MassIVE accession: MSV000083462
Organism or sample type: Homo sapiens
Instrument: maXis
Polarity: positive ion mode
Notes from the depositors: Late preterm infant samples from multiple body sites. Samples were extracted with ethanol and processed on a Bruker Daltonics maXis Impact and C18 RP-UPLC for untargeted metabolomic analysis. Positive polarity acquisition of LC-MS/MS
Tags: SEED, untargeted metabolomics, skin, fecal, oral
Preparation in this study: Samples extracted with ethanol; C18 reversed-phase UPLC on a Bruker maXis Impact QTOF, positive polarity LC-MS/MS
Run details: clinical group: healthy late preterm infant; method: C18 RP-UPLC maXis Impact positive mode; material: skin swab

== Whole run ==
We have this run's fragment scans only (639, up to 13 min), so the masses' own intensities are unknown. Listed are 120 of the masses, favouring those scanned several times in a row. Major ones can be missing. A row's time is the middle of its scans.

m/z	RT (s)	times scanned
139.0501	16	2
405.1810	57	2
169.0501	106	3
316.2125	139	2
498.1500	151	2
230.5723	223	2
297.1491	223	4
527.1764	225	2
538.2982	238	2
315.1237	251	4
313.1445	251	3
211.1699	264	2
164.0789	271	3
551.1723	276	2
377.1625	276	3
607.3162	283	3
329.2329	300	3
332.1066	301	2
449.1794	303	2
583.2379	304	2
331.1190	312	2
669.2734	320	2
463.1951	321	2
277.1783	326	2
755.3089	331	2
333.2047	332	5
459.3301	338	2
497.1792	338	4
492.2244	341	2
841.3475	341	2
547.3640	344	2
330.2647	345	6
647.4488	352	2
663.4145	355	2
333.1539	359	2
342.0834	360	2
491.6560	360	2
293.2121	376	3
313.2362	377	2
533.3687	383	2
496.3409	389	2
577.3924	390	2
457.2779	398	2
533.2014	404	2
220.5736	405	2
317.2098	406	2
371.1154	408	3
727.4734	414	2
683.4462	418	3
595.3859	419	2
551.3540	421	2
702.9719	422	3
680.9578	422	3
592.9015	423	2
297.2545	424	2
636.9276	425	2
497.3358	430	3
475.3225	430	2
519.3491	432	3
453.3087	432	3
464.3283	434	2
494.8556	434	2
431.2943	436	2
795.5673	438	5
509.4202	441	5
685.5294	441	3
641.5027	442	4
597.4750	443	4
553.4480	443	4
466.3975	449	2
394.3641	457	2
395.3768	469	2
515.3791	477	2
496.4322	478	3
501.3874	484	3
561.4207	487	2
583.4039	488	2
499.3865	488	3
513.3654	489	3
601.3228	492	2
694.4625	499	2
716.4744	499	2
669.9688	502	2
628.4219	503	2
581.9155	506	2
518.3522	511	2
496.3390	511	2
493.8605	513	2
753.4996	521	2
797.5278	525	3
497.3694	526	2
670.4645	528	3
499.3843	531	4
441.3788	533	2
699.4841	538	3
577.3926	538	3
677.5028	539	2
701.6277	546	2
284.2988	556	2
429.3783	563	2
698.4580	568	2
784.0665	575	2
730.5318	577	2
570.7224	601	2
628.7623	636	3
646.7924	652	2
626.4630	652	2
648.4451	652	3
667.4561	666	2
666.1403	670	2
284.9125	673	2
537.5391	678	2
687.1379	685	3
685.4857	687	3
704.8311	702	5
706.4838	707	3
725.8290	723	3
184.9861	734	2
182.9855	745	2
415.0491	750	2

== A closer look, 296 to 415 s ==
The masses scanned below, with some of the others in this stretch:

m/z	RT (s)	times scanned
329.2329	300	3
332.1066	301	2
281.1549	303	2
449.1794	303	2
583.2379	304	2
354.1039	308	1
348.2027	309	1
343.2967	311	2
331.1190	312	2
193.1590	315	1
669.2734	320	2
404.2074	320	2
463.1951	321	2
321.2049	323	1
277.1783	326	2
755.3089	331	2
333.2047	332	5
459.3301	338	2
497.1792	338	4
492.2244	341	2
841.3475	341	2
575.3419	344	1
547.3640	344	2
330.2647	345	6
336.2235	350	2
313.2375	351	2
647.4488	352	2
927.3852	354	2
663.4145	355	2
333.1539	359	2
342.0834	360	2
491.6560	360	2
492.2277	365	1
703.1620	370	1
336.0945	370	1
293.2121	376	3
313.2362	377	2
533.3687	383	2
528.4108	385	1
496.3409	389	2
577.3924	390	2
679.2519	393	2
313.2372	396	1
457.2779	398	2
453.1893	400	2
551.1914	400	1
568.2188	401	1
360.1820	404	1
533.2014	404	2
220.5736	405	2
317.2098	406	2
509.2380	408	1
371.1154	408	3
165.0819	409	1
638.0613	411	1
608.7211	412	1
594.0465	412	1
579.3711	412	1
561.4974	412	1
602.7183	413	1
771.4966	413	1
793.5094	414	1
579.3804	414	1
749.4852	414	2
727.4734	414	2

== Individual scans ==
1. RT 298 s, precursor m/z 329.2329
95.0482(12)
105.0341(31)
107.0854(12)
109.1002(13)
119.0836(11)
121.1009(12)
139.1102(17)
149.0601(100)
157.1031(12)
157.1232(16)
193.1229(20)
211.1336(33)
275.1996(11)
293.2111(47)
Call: Tentatively the lipid FA 18:2;O3 (C18H32O5, [M+H]+).
Fragment ions: 95.0482 C6H7O+; 105.0341 C7H5O+; 107.0854 C8H11+; 109.1002 C8H13+; 121.1009 C9H13+; 139.1102 C9H15O+; 149.0601 C9H9O2+; 157.1031 C12H13+; 157.1232 C9H17O2+; 211.1336 C12H19O3+; 275.1996 C18H27O2+ (3 H2O lost); 293.2111 C18H29O3+ (2 H2O lost)

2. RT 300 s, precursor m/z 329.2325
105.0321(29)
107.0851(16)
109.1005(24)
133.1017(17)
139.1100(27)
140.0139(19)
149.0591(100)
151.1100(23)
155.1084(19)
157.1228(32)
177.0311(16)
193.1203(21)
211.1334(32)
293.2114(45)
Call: Tentatively the lipid FA 18:2;O3 (C18H32O5, [M+H]+).
Fragment ions: 105.0321 C7H5O+; 107.0851 C8H11+; 109.1005 C8H13+; 133.1017 C10H13+; 149.0591 C9H9O2+; 155.1084 C9H15O2+; 157.1228 C9H17O2+; 211.1334 C12H19O3+; 293.2114 C18H29O3+ (2 H2O lost)

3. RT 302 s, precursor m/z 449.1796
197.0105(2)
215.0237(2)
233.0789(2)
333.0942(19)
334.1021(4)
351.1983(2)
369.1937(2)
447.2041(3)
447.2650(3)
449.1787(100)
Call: Best ion formula, uncertain: C21H30NaO9+. This scan alone may not settle the call.
Fragment ions: 197.0105 C8H5O6+; 333.0942 C15H18NaO7+; 369.1937 C19H29O7+ (C2HNaO2 lost); 449.1787 C21H30NaO9+ (precursor)

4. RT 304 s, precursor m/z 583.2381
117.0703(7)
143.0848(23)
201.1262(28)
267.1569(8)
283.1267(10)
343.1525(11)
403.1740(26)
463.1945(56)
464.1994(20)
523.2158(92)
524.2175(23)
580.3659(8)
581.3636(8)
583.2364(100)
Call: Ion C26H40NaO13+, likely [M+Na]+ of C26H40O13; structure open.
Fragment ions: 117.0703 C9H9+; 343.1525 C18H24NaO5+; 403.1740 C20H28NaO7+; 523.2158 C24H36NaO11+ (C2H4O2 lost); 583.2364 C26H40NaO13+ (precursor)

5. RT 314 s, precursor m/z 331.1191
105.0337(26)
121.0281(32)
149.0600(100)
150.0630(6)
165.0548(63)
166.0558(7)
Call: Ion C18H19O6+, likely [M+H]+ of C18H18O6; structure open. This scan alone may not settle the call.
Fragment ions: 105.0337 C7H5O+; 121.0281 C7H5O2+; 149.0600 C9H9O2+; 165.0548 C9H9O3+
Ranked candidates for C18H18O6 [M+H]+: 0.15 O=C(OCCOCCOC(=O)c1ccc(O)cc1)c1ccccc1 (in silico); 0.06 O=C(OCCOCCOC(=O)c1ccccc1O)c1ccccc1 (in silico); 0.79 something else

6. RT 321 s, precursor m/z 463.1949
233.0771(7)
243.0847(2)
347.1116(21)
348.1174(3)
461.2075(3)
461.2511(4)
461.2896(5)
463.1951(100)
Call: Ion C22H32NaO9+, likely [M+Na]+ of C22H32O9; structure open.
Fragment ions: 233.0771 C11H14NaO4+; 347.1116 C16H20NaO7+; 463.1951 C22H32NaO9+ (precursor)

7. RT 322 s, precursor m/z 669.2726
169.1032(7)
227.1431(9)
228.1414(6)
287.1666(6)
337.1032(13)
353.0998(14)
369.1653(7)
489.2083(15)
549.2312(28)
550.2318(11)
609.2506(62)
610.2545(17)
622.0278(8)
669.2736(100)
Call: Ion C30H46NaO15+, likely [M+Na]+ of C30H46O15; structure open. This scan alone may not settle the call.
Fragment ions: 169.1032 C13H13+; 287.1666 C18H23O3+; 369.1653 C20H26NaO5+; 489.2083 C24H34NaO9+; 609.2506 C28H42NaO13+ (C2H4O2 lost); 669.2736 C30H46NaO15+ (precursor)

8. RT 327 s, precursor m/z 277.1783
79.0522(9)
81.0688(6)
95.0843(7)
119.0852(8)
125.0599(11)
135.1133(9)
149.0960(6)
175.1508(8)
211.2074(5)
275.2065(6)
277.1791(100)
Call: Best ion formula, uncertain: C17H25O3+. This scan alone may not settle the call.
Fragment ions: 81.0688 C6H9+; 95.0843 C7H11+; 119.0852 C9H11+; 125.0599 C7H9O2+; 149.0960 C10H13O+; 277.1791 C17H25O3+ (precursor)

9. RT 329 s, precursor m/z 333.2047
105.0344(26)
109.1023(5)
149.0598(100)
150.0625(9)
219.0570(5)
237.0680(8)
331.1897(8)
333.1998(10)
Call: Best ion formula, uncertain: C20H29O4+. This scan alone may not settle the call.
Fragment ions: 105.0344 C7H5O+; 109.1023 C8H13+; 149.0598 C9H9O2+

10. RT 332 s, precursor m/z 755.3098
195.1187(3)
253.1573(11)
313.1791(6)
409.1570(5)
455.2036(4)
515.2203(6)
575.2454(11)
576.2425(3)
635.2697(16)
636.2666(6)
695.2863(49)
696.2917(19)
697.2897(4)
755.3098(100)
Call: Best ion formula, uncertain: C34H52NaO17+.
Fragment ions: 195.1187 C15H15+; 455.2036 C24H32NaO7+; 515.2203 C26H36NaO9+; 575.2454 C28H40NaO11+; 695.2863 C32H48NaO15+ (C2H4O2 lost); 755.3098 C34H52NaO17+ (precursor)

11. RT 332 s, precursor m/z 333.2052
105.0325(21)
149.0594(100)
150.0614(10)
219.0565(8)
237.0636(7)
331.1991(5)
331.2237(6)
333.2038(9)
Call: Ion C20H29O4+, likely [M+H]+ of C20H28O4; structure open. This scan alone may not settle the call.
Fragment ions: 105.0325 C7H5O+; 149.0594 C9H9O2+

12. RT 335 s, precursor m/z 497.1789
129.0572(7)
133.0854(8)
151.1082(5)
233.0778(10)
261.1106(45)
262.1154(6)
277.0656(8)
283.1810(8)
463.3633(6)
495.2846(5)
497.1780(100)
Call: Best ion formula, uncertain: C25H30NaO9+.
Fragment ions: 133.0854 C6H13O3+; 151.1082 C8H16NaO+; 233.0778 C11H14NaO4+; 277.0656 C12H14NaO6+; 497.1780 C25H30NaO9+ (precursor)

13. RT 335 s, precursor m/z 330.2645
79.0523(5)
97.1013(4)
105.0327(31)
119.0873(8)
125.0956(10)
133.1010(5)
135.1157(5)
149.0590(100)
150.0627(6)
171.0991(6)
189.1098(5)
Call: Best ion formula, uncertain: C18H36NO4+.
Fragment ions: 97.1013 C7H13+; 105.0327 C7H5O+; 119.0873 C9H11+; 125.0956 C8H13O+; 133.1010 C10H13+; 135.1157 C10H15+; 149.0590 C9H9O2+
Ranked candidates for C18H32O4 [M+NH4]+: 0.10 9-[(Z)-non-2-enoxy]-9-oxononanoic acid, CCCCCCC=CCOC(=O)CCCCCCCC(=O)O; 0.90 something else

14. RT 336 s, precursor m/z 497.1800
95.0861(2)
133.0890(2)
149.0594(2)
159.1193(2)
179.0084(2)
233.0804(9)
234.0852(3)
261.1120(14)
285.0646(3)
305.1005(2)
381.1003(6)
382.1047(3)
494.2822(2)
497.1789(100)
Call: Ion C25H30NaO9+, likely [M+Na]+ of C25H30O9; structure open. This scan alone may not settle the call.
Fragment ions: 95.0861 C7H11+; 497.1789 C25H30NaO9+ (precursor)

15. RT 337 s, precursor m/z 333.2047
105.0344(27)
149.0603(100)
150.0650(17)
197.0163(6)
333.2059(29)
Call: Best ion formula, uncertain: C20H29O4+. This scan alone may not settle the call.
Fragment ions: 105.0344 C7H5O+; 149.0603 C9H9O2+; 333.2059 C20H29O4+ (precursor)

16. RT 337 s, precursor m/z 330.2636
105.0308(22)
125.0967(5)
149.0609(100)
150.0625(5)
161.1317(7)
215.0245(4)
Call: Best ion formula, uncertain: C18H36NO4+. This scan alone may not settle the call.
Fragment ions: 125.0967 C8H13O+; 149.0609 C9H9O2+; 161.1317 C12H17+

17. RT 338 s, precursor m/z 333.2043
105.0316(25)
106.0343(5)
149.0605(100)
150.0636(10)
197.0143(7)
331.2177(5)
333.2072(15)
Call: Best ion formula, uncertain: C20H29O4+. This scan alone may not settle the call.
Fragment ions: 149.0605 C9H9O2+; 333.2072 C20H29O4+ (precursor)

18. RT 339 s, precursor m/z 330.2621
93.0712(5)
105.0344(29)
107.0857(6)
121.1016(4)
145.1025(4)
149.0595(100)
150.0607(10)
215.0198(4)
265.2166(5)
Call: Best ion formula, uncertain: C18H36NO4+. This scan alone may not settle the call.
Fragment ions: 93.0712 C7H9+; 105.0344 C7H5O+; 107.0857 C8H11+; 121.1016 C9H13+; 145.1025 C11H13+; 149.0595 C9H9O2+; 265.2166 C17H29O2+

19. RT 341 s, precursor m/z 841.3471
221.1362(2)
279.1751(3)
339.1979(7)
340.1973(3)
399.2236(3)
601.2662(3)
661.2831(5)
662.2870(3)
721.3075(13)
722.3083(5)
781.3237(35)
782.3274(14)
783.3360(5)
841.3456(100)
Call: Precursor loses C2H4O2 to 781.3237, C6H12O6 to 661.2831.

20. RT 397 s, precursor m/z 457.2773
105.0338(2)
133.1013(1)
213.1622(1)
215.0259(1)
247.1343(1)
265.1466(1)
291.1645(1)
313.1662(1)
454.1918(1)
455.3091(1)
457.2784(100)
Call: Ion C22H42NaO8+, likely [M+Na]+ of C22H42O8; structure open. This scan alone may not settle the call.
Fragment ions: 105.0338 C7H5O+; 133.1013 C10H13+; 247.1343 C15H19O3+; 313.1662 C14H26NaO6+; 457.2784 C22H42NaO8+ (precursor)
Ranked candidates for C22H42O8 [M+Na]+: 0.23 Bis[2-(2-butoxyethoxy)ethyl] hexandioate, CCCCOCCOCCOC(=O)CCCCC(=O)OCCOCCOCCCC; 0.03 bis[2-(2-butoxyethoxy)ethyl] 3-methylpentanedioate, CCCCOCCOCCOC(=O)CC(C)CC(=O)OCCOCCOCCCC; 0.03 bis[2-(2-butoxyethoxy)ethyl] 2,3-dimethylbutanedioate, CCCCOCCOCCOC(=O)C(C)C(C)C(=O)OCCOCCOCCCC; 0.71 something else

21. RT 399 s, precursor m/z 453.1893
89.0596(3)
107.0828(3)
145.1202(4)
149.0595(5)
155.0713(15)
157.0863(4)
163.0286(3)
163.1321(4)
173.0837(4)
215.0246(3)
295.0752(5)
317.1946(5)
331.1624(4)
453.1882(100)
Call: Best ion formula, uncertain: C24H30NaO7+. This scan alone may not settle the call.
Fragment ions: 155.0713 C8H11O3+; 157.0863 C8H13O3+; 163.1321 C8H19O3+; 453.1882 C24H30NaO7+ (precursor)
Ranked candidates for C24H30O7 [M+Na]+: 0.16 CC(COCCOCCOCC(C)OC(=O)c1ccccc1)OC(=O)c1ccccc1; 0.84 something else

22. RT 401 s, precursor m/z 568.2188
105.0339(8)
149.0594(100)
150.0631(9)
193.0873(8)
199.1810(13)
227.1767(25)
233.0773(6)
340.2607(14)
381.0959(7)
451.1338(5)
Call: Ion C30H34NO10+, likely [M+NH4]+ of C30H30O10; structure open. This scan alone may not settle the call.
Fragment ions: 105.0339 C7H5O+; 149.0594 C9H9O2+; 193.0873 C11H13O3+; 381.0959 C21H17O7+
Ranked candidates for C30H30O10 [M+NH4]+: 0.12 O=C(OCCOCCOC(=O)c1ccccc1C(=O)OCCOCCOC(=O)c1ccccc1)c1ccccc1 (in silico); 0.05 O=C(OCCOCCOC(=O)c1ccc(C(=O)OCCOCCOC(=O)c2ccccc2)cc1)c1ccccc1 (in silico); 0.83 something else

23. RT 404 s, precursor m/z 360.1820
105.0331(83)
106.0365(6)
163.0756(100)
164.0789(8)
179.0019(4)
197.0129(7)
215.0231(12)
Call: [M+NH4]+ of C20H22O5; best candidate, uncertain: Di(propylene glycol) dibenzoate, CC(COCC(C)OC(=O)c1ccccc1)OC(=O)c1ccccc1.
Fragment ions: 105.0331 C7H5O+; 163.0756 C10H11O2+
Ranked candidates for C20H22O5 [M+NH4]+: 0.62 Di(propylene glycol) dibenzoate, CC(COCC(C)OC(=O)c1ccccc1)OC(=O)c1ccccc1; 0.14 2-(2-benzoyloxypropoxy)propyl benzoate, CC(COC(=O)c1ccccc1)OCC(C)OC(=O)c1ccccc1; 0.06 2-(1-benzoyloxypropan-2-yloxy)propyl benzoate, CC(COC(=O)c1ccccc1)OC(C)COC(=O)c1ccccc1; 0.04 3-(3-benzoyloxypropoxy)propyl benzoate, O=C(OCCCOCCCOC(=O)c1ccccc1)c1ccccc1; 0.14 something else

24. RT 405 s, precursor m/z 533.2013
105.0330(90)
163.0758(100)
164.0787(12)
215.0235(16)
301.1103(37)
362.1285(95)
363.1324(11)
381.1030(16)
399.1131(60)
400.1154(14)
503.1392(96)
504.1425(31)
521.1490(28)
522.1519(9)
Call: Best ion formula, uncertain: C26H26FN8O4+. This spectrum alone may not be enough to confirm it.
Ranked candidates for C26H25FN8O4 [M+H]+: 0.43 C#CCN(Cc1cc2c(=O)[nH]c(C)nc2cc1C)c1ccc(C(=O)NC(CCc2nn[nH]n2)C(=O)O)c(F)c1; 0.57 something else

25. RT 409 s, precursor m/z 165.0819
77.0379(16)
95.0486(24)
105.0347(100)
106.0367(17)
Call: Best ion formula, uncertain: C10H11O2+. The selected precursor is its M+2 isotope peak.

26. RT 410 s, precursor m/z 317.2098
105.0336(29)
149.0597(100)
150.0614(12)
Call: Tentatively the lipid FA 18:3;O (C18H30O3, [M+Na]+). Another ion of the same compound would help confirm this.
Fragment ions: 105.0336 C7H5O+; 149.0597 C9H9O2+

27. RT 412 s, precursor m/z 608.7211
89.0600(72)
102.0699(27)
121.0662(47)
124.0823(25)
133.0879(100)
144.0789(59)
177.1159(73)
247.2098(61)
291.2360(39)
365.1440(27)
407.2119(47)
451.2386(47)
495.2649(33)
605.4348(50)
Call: Small ions: 89.0600 C4H9O2+. Commonly read as 89.0600 (polyethylene glycol unit), though other structures fit.

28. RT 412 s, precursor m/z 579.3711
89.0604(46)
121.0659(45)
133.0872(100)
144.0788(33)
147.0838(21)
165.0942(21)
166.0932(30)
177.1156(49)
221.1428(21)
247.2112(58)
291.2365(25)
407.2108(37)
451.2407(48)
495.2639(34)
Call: Small ions: 89.0604 C4H9O2+. Commonly read as 89.0604 (polyethylene glycol unit), though other structures fit.

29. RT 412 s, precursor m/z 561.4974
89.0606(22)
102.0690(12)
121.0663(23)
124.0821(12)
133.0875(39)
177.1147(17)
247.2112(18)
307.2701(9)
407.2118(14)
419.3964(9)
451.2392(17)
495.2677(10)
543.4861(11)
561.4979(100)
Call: Precursor loses H2O to 543.4861. Small ions: 89.0606 C4H9O2+. Commonly read as 89.0606 (polyethylene glycol unit), though other structures fit.

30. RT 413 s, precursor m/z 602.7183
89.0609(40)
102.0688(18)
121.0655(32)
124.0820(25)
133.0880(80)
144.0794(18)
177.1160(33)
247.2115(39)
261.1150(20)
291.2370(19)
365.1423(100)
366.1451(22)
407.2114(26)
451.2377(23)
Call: Small ions: 89.0609 C4H9O2+. Commonly read as 89.0609 (polyethylene glycol unit), though other structures fit.

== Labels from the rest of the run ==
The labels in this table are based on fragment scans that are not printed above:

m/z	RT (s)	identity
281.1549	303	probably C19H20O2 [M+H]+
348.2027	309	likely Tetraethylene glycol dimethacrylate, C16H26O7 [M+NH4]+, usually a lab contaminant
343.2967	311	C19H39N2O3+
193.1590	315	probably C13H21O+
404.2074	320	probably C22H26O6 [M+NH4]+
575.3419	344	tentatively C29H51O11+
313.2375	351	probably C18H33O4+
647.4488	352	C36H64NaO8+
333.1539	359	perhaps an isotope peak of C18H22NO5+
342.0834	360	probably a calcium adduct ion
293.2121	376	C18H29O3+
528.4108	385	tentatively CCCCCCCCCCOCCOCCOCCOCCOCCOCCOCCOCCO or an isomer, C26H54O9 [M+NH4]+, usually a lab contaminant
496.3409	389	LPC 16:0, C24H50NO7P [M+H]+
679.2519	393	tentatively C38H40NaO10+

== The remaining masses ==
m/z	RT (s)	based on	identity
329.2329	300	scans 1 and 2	tentatively FA 18:2;O3, C18H32O5 [M+H]+
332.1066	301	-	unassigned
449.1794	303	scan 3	tentatively C21H30NaO9+
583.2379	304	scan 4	probably C26H40O13 [M+Na]+
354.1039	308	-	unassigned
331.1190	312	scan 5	probably C18H18O6 [M+H]+
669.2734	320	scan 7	probably C30H46O15 [M+Na]+
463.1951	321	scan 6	probably C22H32O9 [M+Na]+
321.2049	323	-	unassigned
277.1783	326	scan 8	tentatively C17H25O3+
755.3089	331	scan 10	tentatively C34H52NaO17+
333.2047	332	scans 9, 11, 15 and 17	probably C20H28O4 [M+H]+
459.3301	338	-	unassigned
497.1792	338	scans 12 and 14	probably C25H30O9 [M+Na]+
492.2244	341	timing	probably [M+NH4]+ of the molecule that gives 497.1792 (C25H30O9)
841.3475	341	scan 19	unassigned
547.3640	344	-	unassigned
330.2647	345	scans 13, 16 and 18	tentatively C18H36NO4+
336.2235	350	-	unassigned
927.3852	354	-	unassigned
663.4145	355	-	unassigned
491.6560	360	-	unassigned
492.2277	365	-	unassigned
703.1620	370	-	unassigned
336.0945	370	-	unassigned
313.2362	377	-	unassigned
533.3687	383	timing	probably [M+Na]+ of the molecule that gives 528.4108 (tentatively CCCCCCCCCCOCCOCCOCCOCCOCCOCCOCCOCCO or an isomer), usually a lab contaminant
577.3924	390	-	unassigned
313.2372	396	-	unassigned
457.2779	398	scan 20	probably C22H42O8 [M+Na]+
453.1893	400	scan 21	tentatively C24H30NaO7+
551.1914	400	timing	probably [M+H]+ of the molecule that gives 568.2188 (C30H30O10)
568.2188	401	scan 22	probably C30H30O10 [M+NH4]+
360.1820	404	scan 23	tentatively Di(propylene glycol) dibenzoate, C20H22O5 [M+NH4]+, usually a lab contaminant
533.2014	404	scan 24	tentatively C26H26FN8O4+
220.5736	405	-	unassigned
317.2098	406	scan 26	tentatively FA 18:3;O, C18H30O3 [M+Na]+
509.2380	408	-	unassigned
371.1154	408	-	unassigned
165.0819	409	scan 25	perhaps an isotope peak of C10H11O2+
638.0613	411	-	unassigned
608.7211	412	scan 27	unassigned
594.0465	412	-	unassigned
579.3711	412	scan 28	unassigned
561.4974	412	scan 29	unassigned
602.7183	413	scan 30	unassigned
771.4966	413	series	probably an ethoxylated polymer, in a series with steps of C2H4O
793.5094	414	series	probably an ethoxylated polymer, in a series with steps of C2H4O
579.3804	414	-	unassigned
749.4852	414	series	probably an ethoxylated polymer, in a series with steps of C2H4O
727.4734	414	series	probably an ethoxylated polymer, in a series with steps of C2H4O

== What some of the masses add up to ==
- At 338 s, 2 masses probably come from one molecule, C25H30O9: 497.1792 [M+Na]+ and 492.2244 [M+NH4]+.
- At 385 s, 2 masses probably come from one molecule, tentatively CCCCCCCCCCOCCOCCOCCOCCOCCOCCOCCOCCO or an isomer (C26H54O9), usually a lab contaminant: 528.4108 [M+NH4]+ and 533.3687 [M+Na]+.
- At 401 s, 2 masses probably come from one molecule, C30H30O10: 568.2188 [M+NH4]+ and 551.1914 [M+H]+.